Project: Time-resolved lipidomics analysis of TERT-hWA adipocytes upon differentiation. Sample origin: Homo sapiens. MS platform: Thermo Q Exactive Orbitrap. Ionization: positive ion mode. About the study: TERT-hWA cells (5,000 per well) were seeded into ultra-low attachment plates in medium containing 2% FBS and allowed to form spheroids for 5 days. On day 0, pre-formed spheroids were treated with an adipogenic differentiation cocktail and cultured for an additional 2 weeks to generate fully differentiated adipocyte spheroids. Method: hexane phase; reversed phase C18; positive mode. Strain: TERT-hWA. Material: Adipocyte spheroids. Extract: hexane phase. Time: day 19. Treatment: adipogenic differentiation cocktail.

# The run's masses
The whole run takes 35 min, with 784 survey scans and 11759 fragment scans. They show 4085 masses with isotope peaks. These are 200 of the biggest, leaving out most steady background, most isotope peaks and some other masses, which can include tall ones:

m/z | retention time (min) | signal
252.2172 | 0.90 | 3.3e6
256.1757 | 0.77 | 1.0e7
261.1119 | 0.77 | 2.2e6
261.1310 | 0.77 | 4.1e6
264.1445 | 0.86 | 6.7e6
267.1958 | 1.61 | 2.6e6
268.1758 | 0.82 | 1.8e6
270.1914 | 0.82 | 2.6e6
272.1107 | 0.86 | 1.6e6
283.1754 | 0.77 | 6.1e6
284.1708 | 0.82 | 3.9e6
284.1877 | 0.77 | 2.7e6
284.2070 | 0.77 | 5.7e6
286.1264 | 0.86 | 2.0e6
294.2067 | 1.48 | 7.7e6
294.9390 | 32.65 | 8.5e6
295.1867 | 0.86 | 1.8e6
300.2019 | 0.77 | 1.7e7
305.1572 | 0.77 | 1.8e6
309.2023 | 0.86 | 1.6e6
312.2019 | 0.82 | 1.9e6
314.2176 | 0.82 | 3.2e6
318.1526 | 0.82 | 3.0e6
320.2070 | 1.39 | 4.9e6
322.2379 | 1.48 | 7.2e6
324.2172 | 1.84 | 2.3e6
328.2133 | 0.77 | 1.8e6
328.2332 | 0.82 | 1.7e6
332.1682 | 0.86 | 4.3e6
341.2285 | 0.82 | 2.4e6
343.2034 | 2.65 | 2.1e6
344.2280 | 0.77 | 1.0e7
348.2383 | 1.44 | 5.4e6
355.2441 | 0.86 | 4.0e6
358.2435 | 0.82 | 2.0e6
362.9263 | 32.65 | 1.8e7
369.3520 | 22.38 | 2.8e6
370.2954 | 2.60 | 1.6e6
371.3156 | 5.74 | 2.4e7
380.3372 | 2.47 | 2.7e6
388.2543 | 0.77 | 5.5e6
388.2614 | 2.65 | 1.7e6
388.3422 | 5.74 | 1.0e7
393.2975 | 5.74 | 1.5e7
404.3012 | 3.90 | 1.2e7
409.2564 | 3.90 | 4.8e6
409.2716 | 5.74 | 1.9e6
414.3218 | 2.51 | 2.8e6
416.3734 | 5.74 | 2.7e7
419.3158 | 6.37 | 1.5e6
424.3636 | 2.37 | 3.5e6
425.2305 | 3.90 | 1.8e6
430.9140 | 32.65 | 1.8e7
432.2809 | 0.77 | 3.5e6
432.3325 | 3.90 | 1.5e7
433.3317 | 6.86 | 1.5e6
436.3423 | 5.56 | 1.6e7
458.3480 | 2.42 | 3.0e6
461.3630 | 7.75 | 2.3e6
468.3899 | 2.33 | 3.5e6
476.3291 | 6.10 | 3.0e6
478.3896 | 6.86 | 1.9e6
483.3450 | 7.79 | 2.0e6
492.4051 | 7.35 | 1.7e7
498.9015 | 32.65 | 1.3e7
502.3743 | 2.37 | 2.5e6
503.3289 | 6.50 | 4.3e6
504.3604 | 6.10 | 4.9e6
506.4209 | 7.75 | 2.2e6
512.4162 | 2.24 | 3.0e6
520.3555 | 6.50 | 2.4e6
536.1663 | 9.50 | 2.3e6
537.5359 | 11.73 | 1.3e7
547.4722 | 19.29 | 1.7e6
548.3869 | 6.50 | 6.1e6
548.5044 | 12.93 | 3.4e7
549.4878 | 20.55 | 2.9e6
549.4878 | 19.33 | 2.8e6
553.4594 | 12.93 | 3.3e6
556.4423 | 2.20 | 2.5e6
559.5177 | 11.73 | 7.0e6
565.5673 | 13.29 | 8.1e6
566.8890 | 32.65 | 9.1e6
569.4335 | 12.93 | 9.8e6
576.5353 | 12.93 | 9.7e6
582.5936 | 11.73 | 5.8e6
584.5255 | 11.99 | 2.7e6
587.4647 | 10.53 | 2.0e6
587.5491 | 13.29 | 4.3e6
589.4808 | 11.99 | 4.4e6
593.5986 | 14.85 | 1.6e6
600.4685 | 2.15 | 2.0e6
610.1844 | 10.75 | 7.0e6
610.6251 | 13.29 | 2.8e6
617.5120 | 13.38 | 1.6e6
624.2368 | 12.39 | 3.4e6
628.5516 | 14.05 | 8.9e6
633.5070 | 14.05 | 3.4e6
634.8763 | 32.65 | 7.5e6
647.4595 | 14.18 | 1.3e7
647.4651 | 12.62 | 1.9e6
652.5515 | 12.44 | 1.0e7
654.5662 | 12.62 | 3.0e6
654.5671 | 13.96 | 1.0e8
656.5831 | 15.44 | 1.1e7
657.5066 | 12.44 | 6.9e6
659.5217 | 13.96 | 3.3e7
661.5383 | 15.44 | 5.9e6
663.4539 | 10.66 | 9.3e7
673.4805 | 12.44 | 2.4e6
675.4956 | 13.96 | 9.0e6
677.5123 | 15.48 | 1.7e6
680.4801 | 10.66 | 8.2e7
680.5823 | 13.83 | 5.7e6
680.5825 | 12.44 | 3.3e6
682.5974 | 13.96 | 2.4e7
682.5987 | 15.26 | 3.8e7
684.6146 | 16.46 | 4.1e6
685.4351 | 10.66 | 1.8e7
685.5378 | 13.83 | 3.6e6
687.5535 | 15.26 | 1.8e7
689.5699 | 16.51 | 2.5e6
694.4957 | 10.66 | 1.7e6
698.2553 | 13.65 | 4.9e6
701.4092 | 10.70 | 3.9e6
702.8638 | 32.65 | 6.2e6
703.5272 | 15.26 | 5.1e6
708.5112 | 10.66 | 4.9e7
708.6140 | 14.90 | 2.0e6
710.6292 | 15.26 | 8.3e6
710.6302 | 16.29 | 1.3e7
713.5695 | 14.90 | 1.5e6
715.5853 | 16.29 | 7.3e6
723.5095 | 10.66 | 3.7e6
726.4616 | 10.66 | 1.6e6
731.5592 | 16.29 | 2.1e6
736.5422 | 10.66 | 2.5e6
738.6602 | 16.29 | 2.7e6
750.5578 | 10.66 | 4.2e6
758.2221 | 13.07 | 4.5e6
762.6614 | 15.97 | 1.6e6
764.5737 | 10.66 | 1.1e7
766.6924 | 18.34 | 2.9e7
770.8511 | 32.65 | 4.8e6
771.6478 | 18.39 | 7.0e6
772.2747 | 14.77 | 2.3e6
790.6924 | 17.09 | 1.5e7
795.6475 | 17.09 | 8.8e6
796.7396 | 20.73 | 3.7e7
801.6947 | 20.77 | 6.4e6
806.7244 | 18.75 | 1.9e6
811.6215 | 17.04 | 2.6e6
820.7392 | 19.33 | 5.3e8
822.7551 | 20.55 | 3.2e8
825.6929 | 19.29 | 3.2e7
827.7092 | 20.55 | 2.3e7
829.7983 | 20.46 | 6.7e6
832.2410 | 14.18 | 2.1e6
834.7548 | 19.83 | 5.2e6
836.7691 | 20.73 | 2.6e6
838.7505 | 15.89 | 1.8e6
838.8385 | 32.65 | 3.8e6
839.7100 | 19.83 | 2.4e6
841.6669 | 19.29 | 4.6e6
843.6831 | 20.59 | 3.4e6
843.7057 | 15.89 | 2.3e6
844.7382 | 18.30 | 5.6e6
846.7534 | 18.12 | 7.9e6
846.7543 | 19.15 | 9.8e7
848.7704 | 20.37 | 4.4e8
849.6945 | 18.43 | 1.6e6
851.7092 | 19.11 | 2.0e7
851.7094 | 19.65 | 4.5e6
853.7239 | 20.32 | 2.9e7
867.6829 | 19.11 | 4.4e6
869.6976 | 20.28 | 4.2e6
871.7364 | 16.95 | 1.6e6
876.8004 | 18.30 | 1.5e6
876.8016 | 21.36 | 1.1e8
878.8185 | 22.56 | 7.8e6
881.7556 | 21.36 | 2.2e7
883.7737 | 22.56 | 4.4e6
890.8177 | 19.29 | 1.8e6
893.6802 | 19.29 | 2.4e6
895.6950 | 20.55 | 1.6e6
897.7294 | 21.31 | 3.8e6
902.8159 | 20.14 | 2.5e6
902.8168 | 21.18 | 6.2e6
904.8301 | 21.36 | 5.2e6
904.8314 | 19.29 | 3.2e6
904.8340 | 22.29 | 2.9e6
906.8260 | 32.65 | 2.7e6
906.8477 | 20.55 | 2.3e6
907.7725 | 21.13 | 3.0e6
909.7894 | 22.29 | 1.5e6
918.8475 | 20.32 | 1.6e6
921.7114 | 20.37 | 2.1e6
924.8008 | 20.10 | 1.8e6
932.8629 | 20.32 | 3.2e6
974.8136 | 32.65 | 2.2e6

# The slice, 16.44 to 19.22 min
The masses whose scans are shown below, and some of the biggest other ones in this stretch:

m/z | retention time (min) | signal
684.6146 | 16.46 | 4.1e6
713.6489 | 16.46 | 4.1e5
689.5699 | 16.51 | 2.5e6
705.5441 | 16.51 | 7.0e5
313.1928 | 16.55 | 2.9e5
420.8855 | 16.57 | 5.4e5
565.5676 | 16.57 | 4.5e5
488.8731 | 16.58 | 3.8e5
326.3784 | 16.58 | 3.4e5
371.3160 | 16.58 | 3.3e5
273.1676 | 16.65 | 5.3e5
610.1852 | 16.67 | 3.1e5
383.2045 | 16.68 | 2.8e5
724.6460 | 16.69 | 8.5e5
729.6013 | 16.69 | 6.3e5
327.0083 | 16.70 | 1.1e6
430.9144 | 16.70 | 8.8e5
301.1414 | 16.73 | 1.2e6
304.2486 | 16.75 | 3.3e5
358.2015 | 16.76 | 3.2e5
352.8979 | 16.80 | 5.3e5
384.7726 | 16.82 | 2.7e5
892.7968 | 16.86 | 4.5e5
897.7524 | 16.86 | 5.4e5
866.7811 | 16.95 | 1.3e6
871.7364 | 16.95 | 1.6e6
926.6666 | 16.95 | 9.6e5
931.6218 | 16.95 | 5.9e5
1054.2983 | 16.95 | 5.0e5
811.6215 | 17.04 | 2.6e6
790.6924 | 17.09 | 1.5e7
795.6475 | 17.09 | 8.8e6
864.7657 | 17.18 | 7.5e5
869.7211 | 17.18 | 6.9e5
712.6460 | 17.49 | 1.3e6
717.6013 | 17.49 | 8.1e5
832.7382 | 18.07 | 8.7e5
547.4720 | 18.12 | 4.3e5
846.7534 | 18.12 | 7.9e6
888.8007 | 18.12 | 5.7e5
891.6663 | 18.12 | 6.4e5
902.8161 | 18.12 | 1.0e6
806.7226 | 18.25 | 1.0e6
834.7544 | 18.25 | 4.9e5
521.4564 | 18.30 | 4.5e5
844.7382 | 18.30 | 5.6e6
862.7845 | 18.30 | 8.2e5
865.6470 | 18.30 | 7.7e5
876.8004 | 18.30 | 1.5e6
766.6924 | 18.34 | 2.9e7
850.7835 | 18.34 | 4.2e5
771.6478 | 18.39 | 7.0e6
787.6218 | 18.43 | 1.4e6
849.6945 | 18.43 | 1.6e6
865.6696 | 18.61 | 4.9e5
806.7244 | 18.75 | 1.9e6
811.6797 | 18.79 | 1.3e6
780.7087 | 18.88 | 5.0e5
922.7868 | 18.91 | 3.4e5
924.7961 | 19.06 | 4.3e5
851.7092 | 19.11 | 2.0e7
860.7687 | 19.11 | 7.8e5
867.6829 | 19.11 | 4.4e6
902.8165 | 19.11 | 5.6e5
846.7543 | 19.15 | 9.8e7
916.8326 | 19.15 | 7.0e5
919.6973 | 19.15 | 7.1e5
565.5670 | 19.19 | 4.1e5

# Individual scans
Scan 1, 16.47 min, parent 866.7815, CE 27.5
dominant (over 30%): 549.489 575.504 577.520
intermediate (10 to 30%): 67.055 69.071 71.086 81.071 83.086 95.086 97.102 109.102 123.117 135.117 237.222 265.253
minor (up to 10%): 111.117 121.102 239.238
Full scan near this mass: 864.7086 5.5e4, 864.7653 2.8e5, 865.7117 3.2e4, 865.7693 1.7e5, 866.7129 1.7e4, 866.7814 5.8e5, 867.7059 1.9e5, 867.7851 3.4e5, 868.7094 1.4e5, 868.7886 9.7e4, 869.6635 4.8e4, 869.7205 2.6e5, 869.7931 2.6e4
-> Tentative composition C53H104NO7+.
Assigned peaks:
- 577.520 C37H69O4+
- 549.489 C35H65O4+
- 265.253 C18H33O+
- 239.238 C16H31O+
- 237.222 C16H29O+
- 135.117 C10H15+
- 123.117 C9H15+
- 121.102 C9H13+
- 111.117 C8H15+
- 109.102 C8H13+
- 97.102 C7H13+
- 95.086 C7H11+
- 83.086 C6H11+
- 81.071 C6H9+
- 71.086 C5H11+
- 69.071 C5H9+
- 67.055 C5H7+

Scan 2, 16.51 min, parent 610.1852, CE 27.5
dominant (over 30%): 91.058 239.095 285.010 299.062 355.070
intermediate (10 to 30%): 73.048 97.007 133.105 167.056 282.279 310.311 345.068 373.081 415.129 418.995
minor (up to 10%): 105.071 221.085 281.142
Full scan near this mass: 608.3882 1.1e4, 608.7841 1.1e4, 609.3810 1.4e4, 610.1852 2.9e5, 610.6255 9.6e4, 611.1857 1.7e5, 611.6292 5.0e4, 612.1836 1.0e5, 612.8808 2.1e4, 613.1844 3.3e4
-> Likely siloxane background ion. Estimated probability 0.95.

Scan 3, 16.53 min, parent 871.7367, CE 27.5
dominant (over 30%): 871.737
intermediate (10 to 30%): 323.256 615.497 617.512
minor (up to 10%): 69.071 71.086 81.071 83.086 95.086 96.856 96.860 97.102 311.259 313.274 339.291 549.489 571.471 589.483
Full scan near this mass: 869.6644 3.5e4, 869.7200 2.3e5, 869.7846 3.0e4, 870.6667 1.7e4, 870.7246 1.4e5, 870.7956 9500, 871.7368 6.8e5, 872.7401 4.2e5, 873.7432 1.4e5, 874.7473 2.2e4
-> Likely formula C53H100O7 ([M+Na]+, ion C53H100NaO7+). Estimated probability 0.95.
Assigned peaks:
- 871.737 C53H100NaO7+ precursor
- 617.512 C37H70NaO5+
- 615.497 C37H68NaO5+
- 571.471 C35H64NaO4+
- 339.291 C21H39O3+
- 323.256 C18H36NaO3+
- 313.274 C19H37O3+
- 311.259 C19H35O3+
- 97.102 C7H13+
- 95.086 C7H11+
- 83.086 C6H11+
- 81.071 C6H9+
- 71.086 C5H11+
- 69.071 C5H9+

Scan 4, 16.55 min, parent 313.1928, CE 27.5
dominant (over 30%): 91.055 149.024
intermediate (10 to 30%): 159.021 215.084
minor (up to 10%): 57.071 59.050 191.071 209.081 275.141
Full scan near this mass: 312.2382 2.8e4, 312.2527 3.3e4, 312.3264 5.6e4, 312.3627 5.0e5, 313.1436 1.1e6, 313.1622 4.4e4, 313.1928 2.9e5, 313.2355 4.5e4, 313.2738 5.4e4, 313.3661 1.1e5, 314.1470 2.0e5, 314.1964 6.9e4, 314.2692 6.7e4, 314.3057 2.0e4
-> Fragments with one fitting formula: 91.055 C7H7+. Formula candidates: C17H30O3P+ 0.32. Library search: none. The spectrum may be mixed.

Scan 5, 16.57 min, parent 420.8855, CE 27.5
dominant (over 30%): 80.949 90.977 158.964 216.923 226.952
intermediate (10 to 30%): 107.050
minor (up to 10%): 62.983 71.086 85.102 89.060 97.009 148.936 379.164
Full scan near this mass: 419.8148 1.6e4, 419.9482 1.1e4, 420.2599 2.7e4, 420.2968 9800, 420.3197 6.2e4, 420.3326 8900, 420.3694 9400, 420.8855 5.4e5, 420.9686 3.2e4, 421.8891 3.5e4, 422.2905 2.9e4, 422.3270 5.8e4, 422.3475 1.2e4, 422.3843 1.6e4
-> Likely inorganic or metal-containing ion. Estimated probability 0.80.

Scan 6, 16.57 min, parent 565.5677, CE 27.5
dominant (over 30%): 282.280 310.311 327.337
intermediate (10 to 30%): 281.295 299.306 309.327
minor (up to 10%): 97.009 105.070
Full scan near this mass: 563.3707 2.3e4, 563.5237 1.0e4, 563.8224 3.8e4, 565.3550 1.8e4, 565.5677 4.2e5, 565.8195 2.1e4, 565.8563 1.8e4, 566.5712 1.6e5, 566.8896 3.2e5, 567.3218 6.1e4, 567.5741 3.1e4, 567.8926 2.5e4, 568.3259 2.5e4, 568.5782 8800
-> [M+H]+ of C36H72N2O2; probably N-[2-(hexadecanoylamino)ethyl]octadecanamide, CCCCCCCCCCCCCCCCCC(=O)NCCNC(=O)CCCCCCCCCCCCCCC or a near isomer. Estimated probability 0.73.
Assigned peaks:
- 327.337 C20H43N2O+
- 310.311 C20H40NO+
- 309.327 C20H41N2+
- 299.306 C18H39N2O+
- 282.280 C18H36NO+
- 281.295 C18H37N2+
- 105.070 C8H9+

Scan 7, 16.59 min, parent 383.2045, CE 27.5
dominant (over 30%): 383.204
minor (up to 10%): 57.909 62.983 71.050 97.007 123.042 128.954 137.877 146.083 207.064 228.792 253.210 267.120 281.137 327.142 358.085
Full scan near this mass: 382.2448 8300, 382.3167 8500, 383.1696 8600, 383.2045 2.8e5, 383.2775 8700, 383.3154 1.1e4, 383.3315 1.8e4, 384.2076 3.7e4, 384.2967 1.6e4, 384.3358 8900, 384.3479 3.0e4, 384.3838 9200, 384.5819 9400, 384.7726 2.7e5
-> [M+Na]+ of C18H32O7; best candidate, uncertain: Tributyl citrate, CCCCOC(=O)CC(O)(CC(=O)OCCCC)C(=O)OCCCC. Estimated probability 0.59.
Possible structures for C18H32O7 [M+Na]+ (probability):
- Tributyl citrate, CCCCOC(=O)CC(O)(CC(=O)OCCCC)C(=O)OCCCC 0.59
- tris(2-methylpropyl) 2-hydroxypropane-1,2,3-tricarboxylate, CC(C)COC(=O)CC(O)(CC(=O)OCC(C)C)C(=O)OCC(C)C 0.05
- not listed 0.36
Assigned peaks:
- 383.204 C18H32NaO7+ precursor
- 327.142 C14H24NaO7+ (loss of C4H8)
- 281.137 C13H22NaO5+
- 267.120 C12H20NaO5+
- 207.064 C9H12NaO4+
- 123.042 C5H8NaO2+
- 71.050 C4H7O+

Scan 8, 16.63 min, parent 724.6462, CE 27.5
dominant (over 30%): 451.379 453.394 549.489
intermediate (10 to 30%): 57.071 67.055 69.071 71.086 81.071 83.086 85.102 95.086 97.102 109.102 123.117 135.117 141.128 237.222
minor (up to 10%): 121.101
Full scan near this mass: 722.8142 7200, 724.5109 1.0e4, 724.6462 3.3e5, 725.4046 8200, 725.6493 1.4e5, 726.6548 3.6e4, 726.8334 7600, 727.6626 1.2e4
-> triacylglycerol; TG 41:1; C44H82O6; [M+NH4]+.
Assigned peaks:
- 549.489 C35H65O4+
- 453.394 C28H53O4+
- 451.379 C28H51O4+
- 237.222 C16H29O+
- 141.128 C9H17O+
- 135.117 C10H15+
- 123.117 C9H15+
- 121.101 C9H13+
- 109.102 C8H13+
- 97.102 C7H13+
- 95.086 C7H11+
- 85.102 C6H13+
- 83.086 C6H11+
- 81.071 C6H9+
- 71.086 C5H11+
- 69.071 C5H9+
- 67.055 C5H7+
- 57.071 C4H9+

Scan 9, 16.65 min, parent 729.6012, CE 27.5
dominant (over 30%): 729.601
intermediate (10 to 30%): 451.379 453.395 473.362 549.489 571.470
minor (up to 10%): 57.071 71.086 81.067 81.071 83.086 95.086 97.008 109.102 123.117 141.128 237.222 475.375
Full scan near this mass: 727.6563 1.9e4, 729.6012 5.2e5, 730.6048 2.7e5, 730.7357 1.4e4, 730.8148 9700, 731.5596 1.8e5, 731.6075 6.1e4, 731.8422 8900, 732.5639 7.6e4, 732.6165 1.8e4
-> Comes out with scan 8, and together they fit one molecule, C44H82O6, as [M+NH4]+ there and [M+Na]+ here. The ion is then C44H82NaO6+.
Assigned peaks:
- 729.601 C44H82NaO6+ precursor
- 571.470 C35H64NaO4+
- 473.362 C28H50NaO4+
- 453.395 C28H53O4+
- 451.379 C28H51O4+
- 237.222 C16H29O+
- 141.128 C9H17O+
- 123.117 C9H15+
- 109.102 C8H13+
- 95.086 C7H11+
- 83.086 C6H11+
- 81.071 C6H9+
- 71.086 C5H11+
- 57.071 C4H9+

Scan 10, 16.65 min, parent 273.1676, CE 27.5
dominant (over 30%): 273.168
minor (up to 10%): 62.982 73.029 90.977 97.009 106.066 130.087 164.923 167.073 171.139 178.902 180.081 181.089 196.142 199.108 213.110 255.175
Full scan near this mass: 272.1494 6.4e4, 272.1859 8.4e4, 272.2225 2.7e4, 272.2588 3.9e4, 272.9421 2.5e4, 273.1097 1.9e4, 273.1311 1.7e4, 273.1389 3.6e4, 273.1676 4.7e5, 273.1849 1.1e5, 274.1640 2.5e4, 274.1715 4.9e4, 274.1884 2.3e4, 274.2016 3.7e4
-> Composition C12H26NaO5+; not identified further. Another ion of the same compound would help confirm this.

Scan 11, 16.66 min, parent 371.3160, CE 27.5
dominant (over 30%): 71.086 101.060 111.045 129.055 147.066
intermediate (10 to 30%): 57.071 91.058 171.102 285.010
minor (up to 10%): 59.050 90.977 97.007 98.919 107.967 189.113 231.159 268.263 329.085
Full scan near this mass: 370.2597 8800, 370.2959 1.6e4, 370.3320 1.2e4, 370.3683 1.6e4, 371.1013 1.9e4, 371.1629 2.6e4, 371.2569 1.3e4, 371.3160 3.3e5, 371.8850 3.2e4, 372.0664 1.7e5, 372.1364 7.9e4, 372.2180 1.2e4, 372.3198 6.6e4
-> Likely Di(2-ethylhexyl) adipate, CCCCC(CC)COC(=O)CCCCC(=O)OCC(CC)CCCC (C22H42O4, [M+H]+). Estimated probability 0.85.
Possible structures for C22H42O4 [M+H]+ (probability):
- Di(2-ethylhexyl) adipate, CCCCC(CC)COC(=O)CCCCC(=O)OCC(CC)CCCC 0.85
- not listed 0.15
Assigned peaks:
- 231.159 C12H23O4+
- 189.113 C9H17O4+
- 171.102 C9H15O3+
- 147.066 C6H11O4+
- 129.055 C6H9O3+
- 111.045 C6H7O2+
- 101.060 C5H9O2+
- 71.086 C5H11+
- 59.050 C3H7O+
- 57.071 C4H9+ from *CCCC

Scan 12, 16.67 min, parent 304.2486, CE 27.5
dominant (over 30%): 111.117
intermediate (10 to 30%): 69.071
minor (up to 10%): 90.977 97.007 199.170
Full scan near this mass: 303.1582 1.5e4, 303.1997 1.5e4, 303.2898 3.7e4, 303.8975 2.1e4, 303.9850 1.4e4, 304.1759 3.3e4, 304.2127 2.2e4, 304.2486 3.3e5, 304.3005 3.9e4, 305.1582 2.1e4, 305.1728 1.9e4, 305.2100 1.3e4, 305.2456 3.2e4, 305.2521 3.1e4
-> Likely 2,2,4-Trimethyl-1,3-pentadienol diisobutyrate, CC(C)C(=O)OCC(C)(C)C(OC(=O)C(C)C)C(C)C (C16H30O4, [M+NH4]+). Estimated probability 0.87.
Possible structures for C16H30O4 [M+NH4]+ (probability):
- 2,2,4-Trimethyl-1,3-pentadienol diisobutyrate, CC(C)C(=O)OCC(C)(C)C(OC(=O)C(C)C)C(C)C 0.87
- (3-butanoyloxy-2,2,4-trimethylpentyl) butanoate, CCCC(=O)OCC(C)(C)C(OC(=O)CCC)C(C)C 0.04
- not listed 0.09
Assigned peaks:
- 199.170 C12H23O2+
- 111.117 C8H15+
- 69.071 C5H9+

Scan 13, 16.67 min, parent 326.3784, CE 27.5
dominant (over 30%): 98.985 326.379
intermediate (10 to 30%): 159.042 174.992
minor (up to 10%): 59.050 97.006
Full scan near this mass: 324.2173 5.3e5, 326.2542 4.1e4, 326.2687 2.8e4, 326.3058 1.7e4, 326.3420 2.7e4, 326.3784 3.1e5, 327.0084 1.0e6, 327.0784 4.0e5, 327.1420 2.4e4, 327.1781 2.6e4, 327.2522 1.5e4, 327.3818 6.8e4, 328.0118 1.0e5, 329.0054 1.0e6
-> Tentative composition C22H48N+.

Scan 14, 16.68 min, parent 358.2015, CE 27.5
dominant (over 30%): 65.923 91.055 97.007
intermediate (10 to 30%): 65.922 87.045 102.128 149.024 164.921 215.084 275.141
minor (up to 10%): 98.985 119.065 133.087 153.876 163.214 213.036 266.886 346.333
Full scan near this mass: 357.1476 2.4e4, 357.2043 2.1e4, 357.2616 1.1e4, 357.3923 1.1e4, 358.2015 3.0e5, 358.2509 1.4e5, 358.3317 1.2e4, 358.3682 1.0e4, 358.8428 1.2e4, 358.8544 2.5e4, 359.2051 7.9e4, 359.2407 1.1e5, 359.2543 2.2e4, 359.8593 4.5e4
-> Tentative composition C21H28NO4+. A better scan would help confirm this. Some main peaks are unassigned, so the spectrum may be mixed.

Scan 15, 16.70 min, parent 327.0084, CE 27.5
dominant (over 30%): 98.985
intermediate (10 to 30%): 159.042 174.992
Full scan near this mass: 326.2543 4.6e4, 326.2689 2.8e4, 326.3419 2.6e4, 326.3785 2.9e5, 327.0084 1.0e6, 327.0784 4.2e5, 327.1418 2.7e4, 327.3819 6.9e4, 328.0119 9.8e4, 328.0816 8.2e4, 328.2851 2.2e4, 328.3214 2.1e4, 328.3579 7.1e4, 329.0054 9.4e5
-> Tentative composition C9H19Cl3O4P+.

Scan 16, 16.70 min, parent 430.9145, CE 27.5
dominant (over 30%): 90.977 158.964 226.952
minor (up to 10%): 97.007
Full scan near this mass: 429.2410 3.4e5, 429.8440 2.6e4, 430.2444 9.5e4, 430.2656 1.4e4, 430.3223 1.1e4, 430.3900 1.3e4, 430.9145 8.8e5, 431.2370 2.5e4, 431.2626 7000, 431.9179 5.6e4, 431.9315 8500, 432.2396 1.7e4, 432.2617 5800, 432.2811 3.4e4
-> Likely salt cluster ion. Estimated probability 0.84.

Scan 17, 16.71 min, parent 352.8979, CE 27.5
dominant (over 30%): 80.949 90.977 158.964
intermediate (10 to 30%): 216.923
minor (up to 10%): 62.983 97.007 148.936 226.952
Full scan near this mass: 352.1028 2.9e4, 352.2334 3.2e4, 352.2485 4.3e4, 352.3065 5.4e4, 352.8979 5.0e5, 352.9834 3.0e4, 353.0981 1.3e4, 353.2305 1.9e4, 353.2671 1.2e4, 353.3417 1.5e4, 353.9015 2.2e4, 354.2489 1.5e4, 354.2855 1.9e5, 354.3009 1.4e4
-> Likely inorganic or metal-containing ion. Estimated probability 0.80.

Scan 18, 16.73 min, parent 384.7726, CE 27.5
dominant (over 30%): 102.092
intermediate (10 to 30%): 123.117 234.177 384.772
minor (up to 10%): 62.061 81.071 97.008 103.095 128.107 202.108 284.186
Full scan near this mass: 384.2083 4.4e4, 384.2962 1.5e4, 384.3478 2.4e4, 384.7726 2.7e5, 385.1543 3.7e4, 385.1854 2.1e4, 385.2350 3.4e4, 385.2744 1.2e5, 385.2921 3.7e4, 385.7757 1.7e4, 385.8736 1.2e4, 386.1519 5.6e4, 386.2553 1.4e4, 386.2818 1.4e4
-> Fragments with one fitting formula: 123.117 C9H15+, 102.092 C5H12NO+, 81.071 C6H9+. No formula scored well. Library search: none.

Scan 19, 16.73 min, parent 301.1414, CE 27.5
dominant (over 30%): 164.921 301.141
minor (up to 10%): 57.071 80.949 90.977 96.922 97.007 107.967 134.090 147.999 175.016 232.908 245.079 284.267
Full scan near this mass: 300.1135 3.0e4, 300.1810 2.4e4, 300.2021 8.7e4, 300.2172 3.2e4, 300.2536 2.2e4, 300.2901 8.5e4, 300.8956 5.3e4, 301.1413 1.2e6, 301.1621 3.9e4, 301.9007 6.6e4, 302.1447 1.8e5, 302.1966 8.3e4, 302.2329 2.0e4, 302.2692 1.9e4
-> Composition C16H22NaO4+; not identified further. Another ion of the same compound would help confirm this.

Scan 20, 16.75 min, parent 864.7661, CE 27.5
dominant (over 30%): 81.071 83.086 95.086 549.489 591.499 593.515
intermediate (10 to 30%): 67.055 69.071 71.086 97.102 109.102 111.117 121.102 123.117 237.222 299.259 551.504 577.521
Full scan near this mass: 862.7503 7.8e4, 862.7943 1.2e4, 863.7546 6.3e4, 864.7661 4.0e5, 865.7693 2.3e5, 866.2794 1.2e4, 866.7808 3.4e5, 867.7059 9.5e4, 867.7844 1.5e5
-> Tentative composition C53H102NO7+.
Assigned peaks:
- 593.515 C37H69O5+
- 591.499 C37H67O5+
- 577.521 C37H69O4+
- 551.504 C35H67O4+
- 549.489 C35H65O4+
- 299.259 C18H35O3+
- 237.222 C16H29O+
- 123.117 C9H15+
- 121.102 C9H13+
- 111.117 C8H15+
- 109.102 C8H13+
- 97.102 C7H13+
- 95.086 C7H11+
- 83.086 C6H11+
- 81.071 C6H9+
- 71.086 C5H11+
- 69.071 C5H9+
- 67.055 C5H7+

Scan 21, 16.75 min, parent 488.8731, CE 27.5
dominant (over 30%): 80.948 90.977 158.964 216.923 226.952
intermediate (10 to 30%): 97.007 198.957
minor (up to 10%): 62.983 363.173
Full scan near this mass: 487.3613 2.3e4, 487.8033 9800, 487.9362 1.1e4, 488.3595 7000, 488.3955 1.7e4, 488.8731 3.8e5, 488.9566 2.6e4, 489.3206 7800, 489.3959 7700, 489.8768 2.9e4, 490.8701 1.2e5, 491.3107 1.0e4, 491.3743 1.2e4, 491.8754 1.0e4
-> Likely inorganic or metal-containing ion. Estimated probability 0.80.

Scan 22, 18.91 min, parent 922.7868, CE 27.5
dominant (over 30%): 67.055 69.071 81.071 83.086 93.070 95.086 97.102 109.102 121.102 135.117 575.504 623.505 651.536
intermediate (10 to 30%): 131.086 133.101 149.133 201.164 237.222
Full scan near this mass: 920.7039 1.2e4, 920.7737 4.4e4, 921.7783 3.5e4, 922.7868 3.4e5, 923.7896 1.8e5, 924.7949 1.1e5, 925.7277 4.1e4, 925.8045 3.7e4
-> Lipid: TG 56:7 (C59H100O6, [M+NH4]+). Sum composition; the individual chains are not resolved.
Assigned peaks:
- 651.536 C43H71O4+
- 623.505 C41H67O4+
- 575.504 C37H67O4+
- 237.222 C16H29O+
- 201.164 C15H21+
- 149.133 C11H17+
- 135.117 C10H15+
- 133.101 C10H13+
- 131.086 C10H11+
- 121.102 C9H13+
- 109.102 C8H13+
- 97.102 C7H13+
- 95.086 C7H11+
- 93.070 C7H9+
- 83.086 C6H11+
- 81.071 C6H9+
- 69.071 C5H9+
- 67.055 C5H7+

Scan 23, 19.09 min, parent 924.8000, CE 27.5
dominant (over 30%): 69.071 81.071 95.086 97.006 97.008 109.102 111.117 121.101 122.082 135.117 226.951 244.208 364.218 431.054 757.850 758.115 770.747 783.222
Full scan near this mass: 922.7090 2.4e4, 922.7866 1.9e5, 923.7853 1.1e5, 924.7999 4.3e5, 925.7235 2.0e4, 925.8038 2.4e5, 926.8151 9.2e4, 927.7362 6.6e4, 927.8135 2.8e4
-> Tentative composition C59H106NO6+. A better scan would help confirm this.

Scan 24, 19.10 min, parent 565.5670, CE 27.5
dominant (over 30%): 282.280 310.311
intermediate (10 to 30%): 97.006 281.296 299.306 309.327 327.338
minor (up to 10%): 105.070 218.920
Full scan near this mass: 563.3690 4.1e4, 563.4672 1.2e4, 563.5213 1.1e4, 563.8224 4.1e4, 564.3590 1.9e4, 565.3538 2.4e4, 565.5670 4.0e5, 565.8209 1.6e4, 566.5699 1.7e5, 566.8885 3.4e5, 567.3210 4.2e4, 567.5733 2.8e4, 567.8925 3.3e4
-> [M+H]+ of C36H72N2O2; probably N-[2-(hexadecanoylamino)ethyl]octadecanamide, CCCCCCCCCCCCCCCCCC(=O)NCCNC(=O)CCCCCCCCCCCCCCC or a near isomer. Estimated probability 0.72.
Assigned peaks:
- 327.338 C20H43N2O+
- 310.311 C20H40NO+
- 309.327 C20H41N2+
- 299.306 C18H39N2O+
- 282.280 C18H36NO+
- 281.296 C18H37N2+
- 105.070 C8H9+

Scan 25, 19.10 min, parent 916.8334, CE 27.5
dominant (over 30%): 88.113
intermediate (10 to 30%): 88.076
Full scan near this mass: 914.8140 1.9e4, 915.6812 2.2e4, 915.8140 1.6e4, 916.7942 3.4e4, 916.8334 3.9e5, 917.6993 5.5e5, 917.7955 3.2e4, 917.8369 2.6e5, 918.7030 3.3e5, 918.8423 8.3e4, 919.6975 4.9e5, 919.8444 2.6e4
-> Tentative composition C58H110NO6+. Estimated probability 0.64.

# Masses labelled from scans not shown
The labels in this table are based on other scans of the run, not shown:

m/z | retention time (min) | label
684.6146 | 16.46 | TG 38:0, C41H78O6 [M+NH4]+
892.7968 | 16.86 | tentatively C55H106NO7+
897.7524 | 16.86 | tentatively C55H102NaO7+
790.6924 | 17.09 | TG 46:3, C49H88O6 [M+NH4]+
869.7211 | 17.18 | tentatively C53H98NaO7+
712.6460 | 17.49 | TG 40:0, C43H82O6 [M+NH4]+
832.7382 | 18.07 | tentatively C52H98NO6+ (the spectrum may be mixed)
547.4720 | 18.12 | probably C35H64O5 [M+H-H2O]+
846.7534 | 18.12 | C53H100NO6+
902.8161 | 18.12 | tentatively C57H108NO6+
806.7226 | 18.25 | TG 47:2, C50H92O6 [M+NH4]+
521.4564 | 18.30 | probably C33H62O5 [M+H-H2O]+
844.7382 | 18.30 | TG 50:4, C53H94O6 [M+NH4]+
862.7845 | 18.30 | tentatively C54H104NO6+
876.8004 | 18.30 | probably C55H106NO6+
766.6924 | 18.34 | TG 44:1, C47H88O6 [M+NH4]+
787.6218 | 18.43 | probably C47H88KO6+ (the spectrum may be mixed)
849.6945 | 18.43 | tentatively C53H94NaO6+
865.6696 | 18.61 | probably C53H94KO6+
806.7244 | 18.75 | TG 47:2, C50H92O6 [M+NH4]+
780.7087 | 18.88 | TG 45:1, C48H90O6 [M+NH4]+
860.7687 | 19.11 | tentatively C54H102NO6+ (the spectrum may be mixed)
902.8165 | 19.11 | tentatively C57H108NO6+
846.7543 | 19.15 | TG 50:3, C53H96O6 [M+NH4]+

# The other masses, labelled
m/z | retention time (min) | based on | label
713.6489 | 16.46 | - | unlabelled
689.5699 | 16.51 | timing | probably [M+Na]+ of the molecule that gives 684.6146 (TG 38:0)
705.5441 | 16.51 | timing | probably [M+K]+ of the molecule that gives 684.6146 (TG 38:0)
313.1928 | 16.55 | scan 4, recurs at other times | unlabelled (perhaps background, or a peak's tail)
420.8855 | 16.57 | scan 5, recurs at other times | probably an inorganic or metal-containing ion (perhaps background, or a peak's tail)
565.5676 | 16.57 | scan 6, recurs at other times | likely N-[2-(hexadecanoylamino)ethyl]octadecanamide or an isomer, C36H72N2O2 [M+H]+, usually a lab contaminant (perhaps background, or a peak's tail)
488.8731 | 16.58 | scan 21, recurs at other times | probably an inorganic or metal-containing ion (perhaps background, or a peak's tail)
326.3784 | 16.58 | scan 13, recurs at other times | tentatively C22H48N+ (perhaps background, or a peak's tail)
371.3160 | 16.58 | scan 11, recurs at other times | likely Di(2-ethylhexyl) adipate, C22H42O4 [M+H]+, usually a lab contaminant (perhaps background, or a peak's tail)
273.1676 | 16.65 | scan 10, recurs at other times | probably C12H26NaO5+ (perhaps background, or a peak's tail)
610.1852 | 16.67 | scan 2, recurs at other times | probably a siloxane background ion (perhaps background, or a peak's tail)
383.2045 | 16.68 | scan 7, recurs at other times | tentatively Tributyl citrate, C18H32O7 [M+Na]+, usually a lab contaminant (perhaps background, or a peak's tail)
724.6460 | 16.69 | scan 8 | TG 41:1, C44H82O6 [M+NH4]+
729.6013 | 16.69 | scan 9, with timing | probably [M+Na]+ of the molecule that gives 724.6460 (TG 41:1)
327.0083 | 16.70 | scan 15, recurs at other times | tentatively C9H19Cl3O4P+ (perhaps background, or a peak's tail)
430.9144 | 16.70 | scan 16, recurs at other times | probably a salt cluster ion (perhaps background, or a peak's tail)
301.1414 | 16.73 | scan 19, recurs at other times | probably C16H22NaO4+ (perhaps background, or a peak's tail)
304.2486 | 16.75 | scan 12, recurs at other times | likely 2,2,4-Trimethyl-1,3-pentadienol diisobutyrate, C16H30O4 [M+NH4]+, usually a lab contaminant (perhaps background, or a peak's tail)
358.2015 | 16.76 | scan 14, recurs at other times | tentatively C21H28NO4+ (the spectrum may be mixed) (perhaps background, or a peak's tail)
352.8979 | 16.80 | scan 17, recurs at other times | probably an inorganic or metal-containing ion (perhaps background, or a peak's tail)
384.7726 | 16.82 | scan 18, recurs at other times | unlabelled (perhaps background, or a peak's tail)
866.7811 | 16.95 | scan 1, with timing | probably [M+NH4]+ of the molecule that gives 871.7364 (C53H100O7)
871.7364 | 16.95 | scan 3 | probably C53H100O7 [M+Na]+
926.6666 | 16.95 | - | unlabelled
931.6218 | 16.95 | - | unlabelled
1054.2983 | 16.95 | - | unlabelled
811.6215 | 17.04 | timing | probably [M+K]+ of the molecule that gives 790.6924 (TG 46:3)
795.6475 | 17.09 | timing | probably [M+Na]+ of the molecule that gives 790.6924 (TG 46:3)
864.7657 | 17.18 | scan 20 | tentatively C53H102NO7+
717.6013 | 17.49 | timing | probably [M+Na]+ of the molecule that gives 712.6460 (TG 40:0)
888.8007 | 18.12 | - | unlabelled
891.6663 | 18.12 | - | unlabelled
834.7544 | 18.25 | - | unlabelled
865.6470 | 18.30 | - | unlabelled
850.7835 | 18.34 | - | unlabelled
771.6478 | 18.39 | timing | probably [M+Na]+ of the molecule that gives 766.6924 (TG 44:1)
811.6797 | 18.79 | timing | probably [M+Na]+ of the molecule that gives 806.7244 (TG 47:2)
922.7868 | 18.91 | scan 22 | TG 56:7, C59H100O6 [M+NH4]+
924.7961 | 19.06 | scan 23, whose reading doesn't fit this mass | unlabelled
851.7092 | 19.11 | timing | probably [M+Na]+ of the molecule that gives 846.7543 (TG 50:3)
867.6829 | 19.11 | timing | probably [M+K]+ of the molecule that gives 846.7543 (TG 50:3)
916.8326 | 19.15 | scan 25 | tentatively C58H110NO6+
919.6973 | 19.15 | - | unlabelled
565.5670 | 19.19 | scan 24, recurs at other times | likely N-[2-(hexadecanoylamino)ethyl]octadecanamide or an isomer, C36H72N2O2 [M+H]+, usually a lab contaminant (perhaps background, or a peak's tail)

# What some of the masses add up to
- At 16.46 min, 3 masses probably come from one molecule, TG 38:0 (C41H78O6): 684.6146 [M+NH4]+, 689.5699 [M+Na]+ and 705.5441 [M+K]+.
- At 16.69 min, 2 masses probably come from one molecule, TG 41:1 (C44H82O6): 724.6460 [M+NH4]+ and 729.6013 [M+Na]+.
- At 16.95 min, 2 masses probably come from one molecule, C53H100O7: 871.7364 [M+Na]+ and 866.7811 [M+NH4]+.
- At 17.09 min, 3 masses probably come from one molecule, TG 46:3 (C49H88O6): 790.6924 [M+NH4]+, 795.6475 [M+Na]+ and 811.6215 [M+K]+.
- At 17.49 min, 2 masses probably come from one molecule, TG 40:0 (C43H82O6): 712.6460 [M+NH4]+ and 717.6013 [M+Na]+.
- At 18.34 min, 2 masses probably come from one molecule, TG 44:1 (C47H88O6): 766.6924 [M+NH4]+ and 771.6478 [M+Na]+.
- At 18.75 min, 2 masses probably come from one molecule, TG 47:2 (C50H92O6): 806.7244 [M+NH4]+ and 811.6797 [M+Na]+.
- At 19.15 min, 3 masses probably come from one molecule, TG 50:3 (C53H96O6): 846.7543 [M+NH4]+, 851.7092 [M+Na]+ and 867.6829 [M+K]+.